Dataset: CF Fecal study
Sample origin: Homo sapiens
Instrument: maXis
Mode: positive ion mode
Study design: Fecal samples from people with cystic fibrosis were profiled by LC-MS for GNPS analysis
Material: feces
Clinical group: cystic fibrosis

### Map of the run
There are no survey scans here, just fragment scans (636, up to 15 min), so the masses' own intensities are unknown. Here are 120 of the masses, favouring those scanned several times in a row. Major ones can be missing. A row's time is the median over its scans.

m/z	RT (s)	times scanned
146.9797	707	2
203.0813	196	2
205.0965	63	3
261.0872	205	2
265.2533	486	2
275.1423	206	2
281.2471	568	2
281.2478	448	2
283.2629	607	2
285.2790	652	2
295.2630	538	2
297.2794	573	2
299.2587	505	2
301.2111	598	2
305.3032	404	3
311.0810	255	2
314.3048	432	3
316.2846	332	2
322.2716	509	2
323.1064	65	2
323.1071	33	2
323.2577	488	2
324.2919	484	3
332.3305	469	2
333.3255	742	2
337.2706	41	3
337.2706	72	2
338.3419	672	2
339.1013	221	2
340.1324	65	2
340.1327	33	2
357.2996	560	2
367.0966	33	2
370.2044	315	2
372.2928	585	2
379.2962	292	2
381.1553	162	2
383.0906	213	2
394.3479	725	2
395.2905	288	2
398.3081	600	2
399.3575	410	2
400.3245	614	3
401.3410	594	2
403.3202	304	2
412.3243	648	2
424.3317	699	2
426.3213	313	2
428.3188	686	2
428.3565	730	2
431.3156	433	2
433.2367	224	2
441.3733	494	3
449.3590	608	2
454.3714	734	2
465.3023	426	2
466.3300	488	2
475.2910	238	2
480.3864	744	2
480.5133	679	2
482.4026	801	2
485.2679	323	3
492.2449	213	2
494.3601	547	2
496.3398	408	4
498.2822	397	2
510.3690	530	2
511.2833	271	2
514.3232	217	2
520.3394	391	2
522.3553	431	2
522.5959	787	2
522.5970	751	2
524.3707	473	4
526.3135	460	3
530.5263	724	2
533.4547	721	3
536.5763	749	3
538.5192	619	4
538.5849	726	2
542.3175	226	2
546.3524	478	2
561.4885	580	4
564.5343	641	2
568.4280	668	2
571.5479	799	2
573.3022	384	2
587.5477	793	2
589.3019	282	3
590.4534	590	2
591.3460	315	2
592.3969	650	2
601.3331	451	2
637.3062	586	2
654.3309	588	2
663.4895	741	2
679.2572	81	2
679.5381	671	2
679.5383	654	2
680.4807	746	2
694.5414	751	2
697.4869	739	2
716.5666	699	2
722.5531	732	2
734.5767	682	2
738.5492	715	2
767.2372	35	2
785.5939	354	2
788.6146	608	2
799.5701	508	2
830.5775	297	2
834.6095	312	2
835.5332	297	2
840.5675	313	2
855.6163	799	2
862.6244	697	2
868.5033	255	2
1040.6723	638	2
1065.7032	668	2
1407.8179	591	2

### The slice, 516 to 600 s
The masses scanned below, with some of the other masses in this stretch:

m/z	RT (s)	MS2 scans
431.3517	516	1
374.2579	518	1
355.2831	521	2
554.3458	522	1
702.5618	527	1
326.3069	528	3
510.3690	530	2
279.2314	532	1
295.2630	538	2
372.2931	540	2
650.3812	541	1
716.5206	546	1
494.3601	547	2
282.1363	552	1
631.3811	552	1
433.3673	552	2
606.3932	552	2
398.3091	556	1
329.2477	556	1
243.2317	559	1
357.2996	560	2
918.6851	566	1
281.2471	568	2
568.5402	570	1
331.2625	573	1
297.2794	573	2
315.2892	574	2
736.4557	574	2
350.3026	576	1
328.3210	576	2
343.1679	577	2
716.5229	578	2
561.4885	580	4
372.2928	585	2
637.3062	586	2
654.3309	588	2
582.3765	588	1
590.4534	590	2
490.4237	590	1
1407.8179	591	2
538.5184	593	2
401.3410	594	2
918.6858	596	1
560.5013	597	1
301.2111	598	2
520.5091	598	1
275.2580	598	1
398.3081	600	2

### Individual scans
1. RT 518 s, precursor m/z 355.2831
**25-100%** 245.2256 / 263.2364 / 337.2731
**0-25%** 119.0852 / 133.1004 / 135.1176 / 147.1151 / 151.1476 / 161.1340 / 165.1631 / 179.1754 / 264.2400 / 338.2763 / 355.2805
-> Ion formula C21H39O4+; adduct and structure open. Estimated probability 1.00.
Peak assignments:
- 119.0852 C9H11+
- 133.1004 C10H13+
- 151.1476 C11H19+
- 165.1631 C12H21+ (loss of C9H18O4)
- 245.2256 C18H29+
- 263.2364 C18H31O+ (loss of C3H8O3)
- 337.2731 C21H37O3+ (loss of H2O)
- 355.2805 precursor

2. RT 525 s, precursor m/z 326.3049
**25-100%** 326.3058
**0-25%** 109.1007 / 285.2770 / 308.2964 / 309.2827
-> Ion formula C20H40NO2+; adduct and structure open.

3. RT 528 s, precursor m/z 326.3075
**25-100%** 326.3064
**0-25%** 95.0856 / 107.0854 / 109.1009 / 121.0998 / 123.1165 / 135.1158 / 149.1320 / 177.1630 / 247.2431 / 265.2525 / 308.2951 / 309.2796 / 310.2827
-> [M+H]+ of NAE 18:1, C20H39NO2. Estimated probability 0.96.
Peak assignments:
- 95.0856 C7H11+
- 107.0854 C8H11+
- 109.1009 C8H13+
- 123.1165 C9H15+
- 135.1158 C10H15+
- 149.1320 C11H17+
- 177.1630 C13H21+
- 265.2525 C18H33O+ (loss of C2H7NO)
- 308.2951 C20H38NO+ (loss of H2O)
- 309.2796 C20H37O2+ (loss of NH3)
- 326.3064 precursor

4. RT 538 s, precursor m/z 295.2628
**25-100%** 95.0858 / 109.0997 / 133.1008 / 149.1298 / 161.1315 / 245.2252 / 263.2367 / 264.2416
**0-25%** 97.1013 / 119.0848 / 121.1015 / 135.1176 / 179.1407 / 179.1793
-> C19H35O2+; most likely C19H34O2 as [M+H]+. No structure assigned. Estimated probability 0.80. Class: Fatty Acyls.
Peak assignments:
- 95.0858 C7H11+
- 97.1013 C7H13+ (loss of C12H22O2)
- 119.0848 C9H11+
- 121.1015 C9H13+ (loss of C10H22O2)
- 133.1008 C10H13+
- 161.1315 C12H17+
- 179.1793 C13H23+ (loss of C6H12O2)
- 245.2252 C18H29+
- 263.2367 C18H31O+ (loss of CH4O)

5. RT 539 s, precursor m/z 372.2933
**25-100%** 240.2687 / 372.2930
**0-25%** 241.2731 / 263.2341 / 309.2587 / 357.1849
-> Tentative formulas, best first: C21H42NO2S+ 0.10.

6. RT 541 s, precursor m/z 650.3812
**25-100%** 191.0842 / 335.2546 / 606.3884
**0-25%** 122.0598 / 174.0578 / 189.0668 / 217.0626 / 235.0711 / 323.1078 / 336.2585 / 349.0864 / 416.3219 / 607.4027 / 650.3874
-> Losses from the precursor: CO2 to 606.3884. Fragments with one fitting formula: 122.0598 C7H8NO+.

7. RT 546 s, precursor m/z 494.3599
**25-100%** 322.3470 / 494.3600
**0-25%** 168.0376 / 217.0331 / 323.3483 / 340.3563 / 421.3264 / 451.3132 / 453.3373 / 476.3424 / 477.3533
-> A weak lead: LPE O-20:1, C25H52NO6P, [M+H]+.

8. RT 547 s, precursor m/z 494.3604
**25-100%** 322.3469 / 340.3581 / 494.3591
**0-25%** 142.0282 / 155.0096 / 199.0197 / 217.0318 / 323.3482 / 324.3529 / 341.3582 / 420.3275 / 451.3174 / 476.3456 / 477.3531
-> [M+H]+ of LPE O-20:1, C25H52NO6P. Estimated probability 0.95.
Peak assignments:
- 155.0096 C3H8O5P+
- 322.3469 C22H44N+ (loss of C3H9O6P)
- 340.3581 C22H46NO+ (loss of C3H7O5P)
- 451.3174 C23H48O6P+ (loss of C2H5N)
- 494.3591 precursor

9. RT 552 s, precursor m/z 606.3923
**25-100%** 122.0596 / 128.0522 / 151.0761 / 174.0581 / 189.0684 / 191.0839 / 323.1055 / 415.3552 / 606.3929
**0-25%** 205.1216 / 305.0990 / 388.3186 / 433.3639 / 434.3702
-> C33H56N3O5S+; most likely C33H55N3O5S as [M+H]+. No structure assigned. Estimated probability 0.87. Class: Carboxylic acids and derivatives.
Candidates for C33H55N3O5S [M+H]+, with the chance of each:
- CCCCCCCCCCCCCCCCCC(=O)NC(C(=O)NCC1NC(C(=O)O)C(C)(C)S1)c1ccc(O)cc1 (in silico), p=0.14
- CCCCCCCCCCCCCCCCCC(=O)Oc1ccc(C(N)C(=O)NCC2NC(C(=O)O)C(C)(C)S2)cc1 (in silico), p=0.03
- something else, p=0.83
Peak assignments:
- 122.0596 C7H8NO+
- 128.0522 C6H10NS+
- 174.0581 C7H12NO2S+
- 189.0684 C7H13N2O2S+
- 191.0839 C7H15N2O2S+
- 205.1216 C13H17O2+
- 305.0990 C20H17OS+
- 388.3186 C25H42NO2+
- 415.3552 C28H47O2+ (loss of C5H9N3O3S)
- 433.3639 C23H49N2O5+ (loss of C10H7NS)
- 606.3929 precursor

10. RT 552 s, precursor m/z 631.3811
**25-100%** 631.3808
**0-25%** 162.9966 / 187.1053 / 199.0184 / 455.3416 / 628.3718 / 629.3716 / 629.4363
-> Tentative composition C34H56NaO9+.

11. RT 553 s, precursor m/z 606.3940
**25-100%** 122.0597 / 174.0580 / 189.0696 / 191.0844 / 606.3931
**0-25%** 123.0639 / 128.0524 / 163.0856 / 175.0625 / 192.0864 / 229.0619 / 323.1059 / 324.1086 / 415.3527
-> C33H56N3O5S+; most likely C33H55N3O5S as [M+H]+. No structure assigned. Estimated probability 0.90. Class: Carboxylic acids and derivatives.
Candidates for C33H55N3O5S [M+H]+, with the chance of each:
- CCCCCCCCCCCCCCCCCC(=O)NC(C(=O)NCC1NC(C(=O)O)C(C)(C)S1)c1ccc(O)cc1 (in silico), p=0.14
- CCCCCCCCCCCCCCCCCC(=O)Oc1ccc(C(N)C(=O)NCC2NC(C(=O)O)C(C)(C)S2)cc1 (in silico), p=0.03
- something else, p=0.83
Peak assignments:
- 122.0597 C7H8NO+
- 128.0524 C6H10NS+
- 163.0856 C9H11N2O+
- 174.0580 C7H12NO2S+
- 415.3527 C23H47N2O4+ (loss of C10H9NOS)
- 606.3931 precursor

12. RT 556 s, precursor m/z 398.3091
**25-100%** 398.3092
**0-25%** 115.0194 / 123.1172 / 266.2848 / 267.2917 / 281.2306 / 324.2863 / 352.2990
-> Tentative formulas, best first: C23H44NO2S+ 0.11. Fragments with one fitting formula: 123.1172 C9H15+.

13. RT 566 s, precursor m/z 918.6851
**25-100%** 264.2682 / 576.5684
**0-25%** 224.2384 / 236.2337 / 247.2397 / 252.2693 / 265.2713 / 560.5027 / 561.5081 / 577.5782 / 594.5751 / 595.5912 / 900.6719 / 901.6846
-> C50H96NO13+; most likely C50H95NO13 as [M+H]+. No structure assigned. Estimated probability 0.94. Class: Sphingolipids.
Peak assignments:
- 252.2693 C17H34N+
- 264.2682 C18H34N+
- 560.5027 C36H66NO3+
- 561.5081 C33H69O6+
- 576.5684 C38H74NO2+
- 900.6719 C50H94NO12+ (loss of H2O)

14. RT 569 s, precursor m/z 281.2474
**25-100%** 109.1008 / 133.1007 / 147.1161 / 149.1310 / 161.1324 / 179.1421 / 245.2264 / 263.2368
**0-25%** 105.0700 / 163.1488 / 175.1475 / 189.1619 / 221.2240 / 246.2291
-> C18H33O2+; most likely C18H32O2 as [M+H]+. No structure assigned. Estimated probability 0.80.
Peak assignments:
- 105.0700 C8H9+
- 109.1008 C8H13+ (loss of C10H20O2)
- 133.1007 C10H13+
- 147.1161 C11H15+
- 163.1488 C12H19+ (loss of C6H14O2)
- 179.1421 C12H19O+ (loss of C6H14O)
- 245.2264 C18H29+ (loss of 2 H2O)
- 263.2368 C18H31O+ (loss of H2O)

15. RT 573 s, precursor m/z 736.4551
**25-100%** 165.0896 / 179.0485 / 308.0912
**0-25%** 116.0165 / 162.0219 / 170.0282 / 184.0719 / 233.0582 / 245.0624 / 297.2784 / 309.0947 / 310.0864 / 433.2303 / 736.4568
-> C39H66N3O8S+; most likely C39H65N3O8S as [M+H]+. No structure assigned. Estimated probability 0.87.
Peak assignments:
- 116.0165 C4H6NOS+
- 162.0219 C5H8NO3S+
- 165.0896 C8H11N3O+•
- 170.0282 C3H8NO7+
- 184.0719 C7H10N3O3+
- 245.0624 C14H13O2S+
- 297.2784 C19H37O2+
- 433.2303 C23H33N2O6+
- 736.4568 precursor

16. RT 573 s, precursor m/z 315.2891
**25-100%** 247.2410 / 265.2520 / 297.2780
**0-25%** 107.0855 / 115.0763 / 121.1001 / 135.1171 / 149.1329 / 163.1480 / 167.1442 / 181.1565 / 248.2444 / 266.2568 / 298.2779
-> C19H39O3+; most likely C19H38O3 as [M+H]+. No structure assigned. Estimated probability 0.98. Class: Fatty Acyls.
Candidates for C19H38O3 [M+H]+, with the chance of each:
- methyl 10-hydroxyoctadecanoate, CCCCCCCCC(O)CCCCCCCCC(=O)OC, p=0.15
- methyl 11-hydroxyoctadecanoate, CCCCCCCC(O)CCCCCCCCCC(=O)OC, p=0.11
- Methyl 12-hydroxyoctadecanoate, CCCCCCC(O)CCCCCCCCCCC(=O)OC, p=0.09
- methyl 13-hydroxyoctadecanoate, CCCCCC(O)CCCCCCCCCCCC(=O)OC, p=0.09
- methyl (9R)-9-hydroxyoctadecanoate, CCCCCCCCCC(O)CCCCCCCC(=O)OC, p=0.09
- something else, p=0.47
Peak assignments:
- 107.0855 C8H11+
- 121.1001 C9H13+
- 135.1171 C10H15+
- 149.1329 C11H17+
- 163.1480 C12H19+
- 247.2410 C18H31+
- 265.2520 C18H33O+
- 297.2780 C19H37O2+ (loss of H2O)

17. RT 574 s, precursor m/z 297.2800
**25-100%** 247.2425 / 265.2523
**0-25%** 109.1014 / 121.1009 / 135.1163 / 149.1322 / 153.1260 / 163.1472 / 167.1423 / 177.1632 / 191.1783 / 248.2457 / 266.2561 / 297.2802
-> Appears at about the same time as scan 16, and the two masses fit one molecule, C19H38O3, as [M+H]+ there and [M+H-H2O]+ here. So this ion is probably C19H37O2+.
Peak assignments:
- 109.1014 C8H13+ (loss of C11H24O2)
- 121.1009 C9H13+
- 135.1163 C10H15+
- 149.1322 C11H17+
- 163.1472 C12H19+
- 167.1423 C11H19O+ (loss of C8H18O)
- 247.2425 C18H31+
- 265.2523 C18H33O+ (loss of CH4O)
- 297.2802 precursor

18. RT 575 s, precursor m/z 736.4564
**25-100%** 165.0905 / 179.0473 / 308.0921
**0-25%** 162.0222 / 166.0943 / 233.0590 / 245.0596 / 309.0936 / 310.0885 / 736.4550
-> Ion formula C39H66N3O8S+; adduct and structure open. Estimated probability 0.90.
Peak assignments:
- 162.0222 C5H8NO3S+
- 165.0905 C10H13O2+
- 308.0921 C18H14NO4+
- 310.0885 C18H16NO2S+
- 736.4550 precursor

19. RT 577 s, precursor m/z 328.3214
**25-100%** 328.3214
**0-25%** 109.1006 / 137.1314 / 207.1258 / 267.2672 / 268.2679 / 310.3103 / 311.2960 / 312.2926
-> Ion formula C20H42NO2+; adduct and structure open. A better scan would help confirm this.

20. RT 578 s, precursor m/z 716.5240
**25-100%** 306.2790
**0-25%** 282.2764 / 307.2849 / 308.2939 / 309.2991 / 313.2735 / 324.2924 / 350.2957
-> Tentatively LNAPE 16:0/N-18:2, CCCCCC=CCC=CCCCCCCCC(=O)NCCOP(=O)(O)OCC(O)COC(=O)CCCCCCCCCCCCCCC or a related isomer (C39H74NO8P, [M+H]+). Estimated probability 0.68. Class: Glycerophospholipids.
Peak assignments:
- 306.2790 C20H36NO+
- 308.2939 C20H38NO+
- 313.2735 C19H37O3+

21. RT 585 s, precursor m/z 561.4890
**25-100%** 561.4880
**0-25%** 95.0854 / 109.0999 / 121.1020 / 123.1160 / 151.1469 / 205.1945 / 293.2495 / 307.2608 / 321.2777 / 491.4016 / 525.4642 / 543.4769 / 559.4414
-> Ion formula C36H65O4+; adduct and structure open.

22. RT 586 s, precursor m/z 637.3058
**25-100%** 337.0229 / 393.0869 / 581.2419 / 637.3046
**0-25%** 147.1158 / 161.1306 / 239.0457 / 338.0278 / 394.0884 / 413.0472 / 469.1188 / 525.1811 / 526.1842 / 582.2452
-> Tentative composition C33H51O8P2+. Estimated probability 0.58.
Candidates for C33H50O8P2 [M+H]+, with the chance of each:
- CC(C)(C)c1ccc(OP2(=O)OCC3(CO2)COP(=O)(Oc2ccc(C(C)(C)C)cc2C(C)(C)C)OC3)c(C(C)(C)C)c1, p=0.47
- something else, p=0.53
Peak assignments:
- 147.1158 C11H15+
- 239.0457 C11H12O4P+
- 337.0229 C11H15O8P2+
- 393.0869 C15H23O8P2+
- 469.1188 C21H27O8P2+ (loss of C12H24)
- 525.1811 C25H35O8P2+ (loss of C8H16)
- 581.2419 C29H43O8P2+ (loss of C4H8)
- 637.3046 precursor

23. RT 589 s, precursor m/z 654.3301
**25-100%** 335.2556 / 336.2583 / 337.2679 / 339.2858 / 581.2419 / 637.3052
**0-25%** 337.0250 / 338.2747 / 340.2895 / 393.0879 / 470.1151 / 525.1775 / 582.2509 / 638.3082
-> Tentative composition C33H54NO8P2+. This spectrum alone may not be enough to confirm it. Estimated probability 0.51.
Peak assignments:
- 335.2556 C21H35O3+
- 337.0250 C18H10O5P+
- 393.0879 C18H21NO5P2+•
- 525.1775 C25H35O8P2+ (loss of C8H19N)
- 581.2419 C29H43O8P2+ (loss of C4H11N)
- 582.2509 C29H44O8P2+•
- 637.3052 C33H51O8P2+ (loss of NH3)

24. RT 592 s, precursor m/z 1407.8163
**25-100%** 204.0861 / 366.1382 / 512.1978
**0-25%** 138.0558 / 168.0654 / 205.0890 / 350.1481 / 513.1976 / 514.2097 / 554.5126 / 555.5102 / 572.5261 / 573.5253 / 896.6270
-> C66H123N2O29+; most likely C66H122N2O29 as [M+H]+. No structure assigned. Estimated probability 0.83. Class: Sphingolipids.
Peak assignments:
- 168.0654 C8H10NO3+
- 204.0861 C8H14NO5+
- 366.1382 C14H24NO10+
- 514.2097 C20H36NO14+
- 896.6270 C46H90NO15+

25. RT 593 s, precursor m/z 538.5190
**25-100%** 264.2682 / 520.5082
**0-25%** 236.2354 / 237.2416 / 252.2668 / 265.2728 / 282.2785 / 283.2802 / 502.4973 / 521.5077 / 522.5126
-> Fragments are those of a ceramide. Mass fits Cer 18:1;O2/16:0, C34H67NO3, as [M+H]+.
Peak assignments:
- 252.2668 C17H34N+
- 264.2682 C18H34N+
- 282.2785 C18H36NO+
- 502.4973 C34H64NO+ (loss of 2 H2O)
- 520.5082 C34H66NO2+ (loss of H2O)

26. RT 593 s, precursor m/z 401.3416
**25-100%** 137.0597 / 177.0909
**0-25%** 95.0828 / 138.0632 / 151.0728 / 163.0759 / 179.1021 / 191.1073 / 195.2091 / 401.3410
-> C27H45O2+; most likely C27H44O2 as [M+H]+. No structure assigned. Estimated probability 0.78. Class: Prenol lipids. A better scan would help confirm this.
Peak assignments:
- 137.0597 C8H9O2+
- 163.0759 C10H11O2+
- 177.0909 C11H13O2+
- 401.3410 precursor

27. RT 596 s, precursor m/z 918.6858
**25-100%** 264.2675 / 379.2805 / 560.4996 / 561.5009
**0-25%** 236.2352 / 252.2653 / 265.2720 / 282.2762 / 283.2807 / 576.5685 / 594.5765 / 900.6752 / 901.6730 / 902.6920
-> C50H96NO13+; most likely C50H95NO13 as [M+H]+. No structure assigned. Estimated probability 0.80.
Peak assignments:
- 264.2675 C18H34N+
- 576.5685 C38H74NO2+
- 900.6752 C50H94NO12+ (loss of H2O)

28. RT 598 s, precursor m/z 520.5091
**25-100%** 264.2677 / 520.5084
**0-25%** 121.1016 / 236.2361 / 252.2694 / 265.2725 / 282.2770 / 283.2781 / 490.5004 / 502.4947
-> Elutes with scan 25, and the two masses fit one molecule, C34H67NO3, as [M+H]+ there and [M+H-H2O]+ here. That would make the ion C34H66NO2+.
Peak assignments:
- 121.1016 C9H13+
- 236.2361 C16H30N+
- 264.2677 C18H34N+
- 502.4947 C34H64NO+ (loss of H2O)
- 520.5084 precursor

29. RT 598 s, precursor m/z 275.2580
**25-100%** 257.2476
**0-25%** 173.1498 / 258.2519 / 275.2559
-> Ion formula C16H35O3+; adduct and structure open. Estimated probability 0.92.
Peak assignments:
- 257.2476 C16H33O2+ (loss of H2O)
- 275.2559 precursor

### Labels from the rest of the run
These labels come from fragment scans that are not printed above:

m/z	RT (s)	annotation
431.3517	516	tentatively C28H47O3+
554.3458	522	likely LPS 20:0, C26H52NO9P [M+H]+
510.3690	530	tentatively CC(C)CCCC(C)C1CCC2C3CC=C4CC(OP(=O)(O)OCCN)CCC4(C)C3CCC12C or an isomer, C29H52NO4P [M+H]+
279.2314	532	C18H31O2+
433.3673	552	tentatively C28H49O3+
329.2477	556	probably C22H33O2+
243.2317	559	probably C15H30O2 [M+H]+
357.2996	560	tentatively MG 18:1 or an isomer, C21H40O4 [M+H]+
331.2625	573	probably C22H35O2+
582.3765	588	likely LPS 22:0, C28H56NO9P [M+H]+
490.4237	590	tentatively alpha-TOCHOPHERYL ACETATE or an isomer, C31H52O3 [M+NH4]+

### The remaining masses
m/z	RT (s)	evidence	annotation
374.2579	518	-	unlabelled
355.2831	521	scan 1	C21H39O4+
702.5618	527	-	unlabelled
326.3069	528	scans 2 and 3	NAE 18:1, C20H39NO2 [M+H]+
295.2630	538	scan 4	probably C19H34O2 [M+H]+
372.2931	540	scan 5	unlabelled
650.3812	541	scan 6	unlabelled
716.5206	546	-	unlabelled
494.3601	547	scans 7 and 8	LPE O-20:1, C25H52NO6P [M+H]+
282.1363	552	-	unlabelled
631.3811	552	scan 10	tentatively C34H56NaO9+
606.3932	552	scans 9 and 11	probably C33H55N3O5S [M+H]+
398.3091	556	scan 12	unlabelled
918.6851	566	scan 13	probably C50H95NO13 [M+H]+
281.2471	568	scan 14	probably C18H32O2 [M+H]+
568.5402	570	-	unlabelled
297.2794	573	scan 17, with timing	probably [M+H-H2O]+ of the molecule that gives 315.2892 (C19H38O3)
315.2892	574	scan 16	probably C19H38O3 [M+H]+
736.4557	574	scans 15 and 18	probably C39H65N3O8S [M+H]+
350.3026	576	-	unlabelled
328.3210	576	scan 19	probably C20H42NO2+
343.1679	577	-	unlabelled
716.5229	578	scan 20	tentatively LNAPE 16:0/N-18:2 or an isomer, C39H74NO8P [M+H]+
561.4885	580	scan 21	probably C36H65O4+
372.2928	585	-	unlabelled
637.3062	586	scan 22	tentatively C33H51O8P2+
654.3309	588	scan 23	tentatively C33H54NO8P2+
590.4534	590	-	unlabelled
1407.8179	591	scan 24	probably C66H122N2O29 [M+H]+
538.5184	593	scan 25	Cer 18:1;O2/16:0, C34H67NO3 [M+H]+
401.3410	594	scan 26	probably C27H44O2 [M+H]+
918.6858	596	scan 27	probably C50H95NO13 [M+H]+
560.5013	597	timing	probably [M+Na]+ of the molecule that gives 538.5184 (Cer 18:1;O2/16:0)
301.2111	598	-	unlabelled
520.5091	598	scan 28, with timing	probably [M+H-H2O]+ of the molecule that gives 538.5184 (Cer 18:1;O2/16:0)
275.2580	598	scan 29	C16H35O3+
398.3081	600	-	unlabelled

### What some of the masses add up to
- At 574 s, 2 masses probably come from one molecule, C19H38O3: 315.2892 [M+H]+ and 297.2794 [M+H-H2O]+.
- At 593 s, 3 masses probably come from one molecule, Cer 18:1;O2/16:0 (C34H67NO3): 538.5184 [M+H]+, 560.5013 [M+Na]+ and 520.5091 [M+H-H2O]+.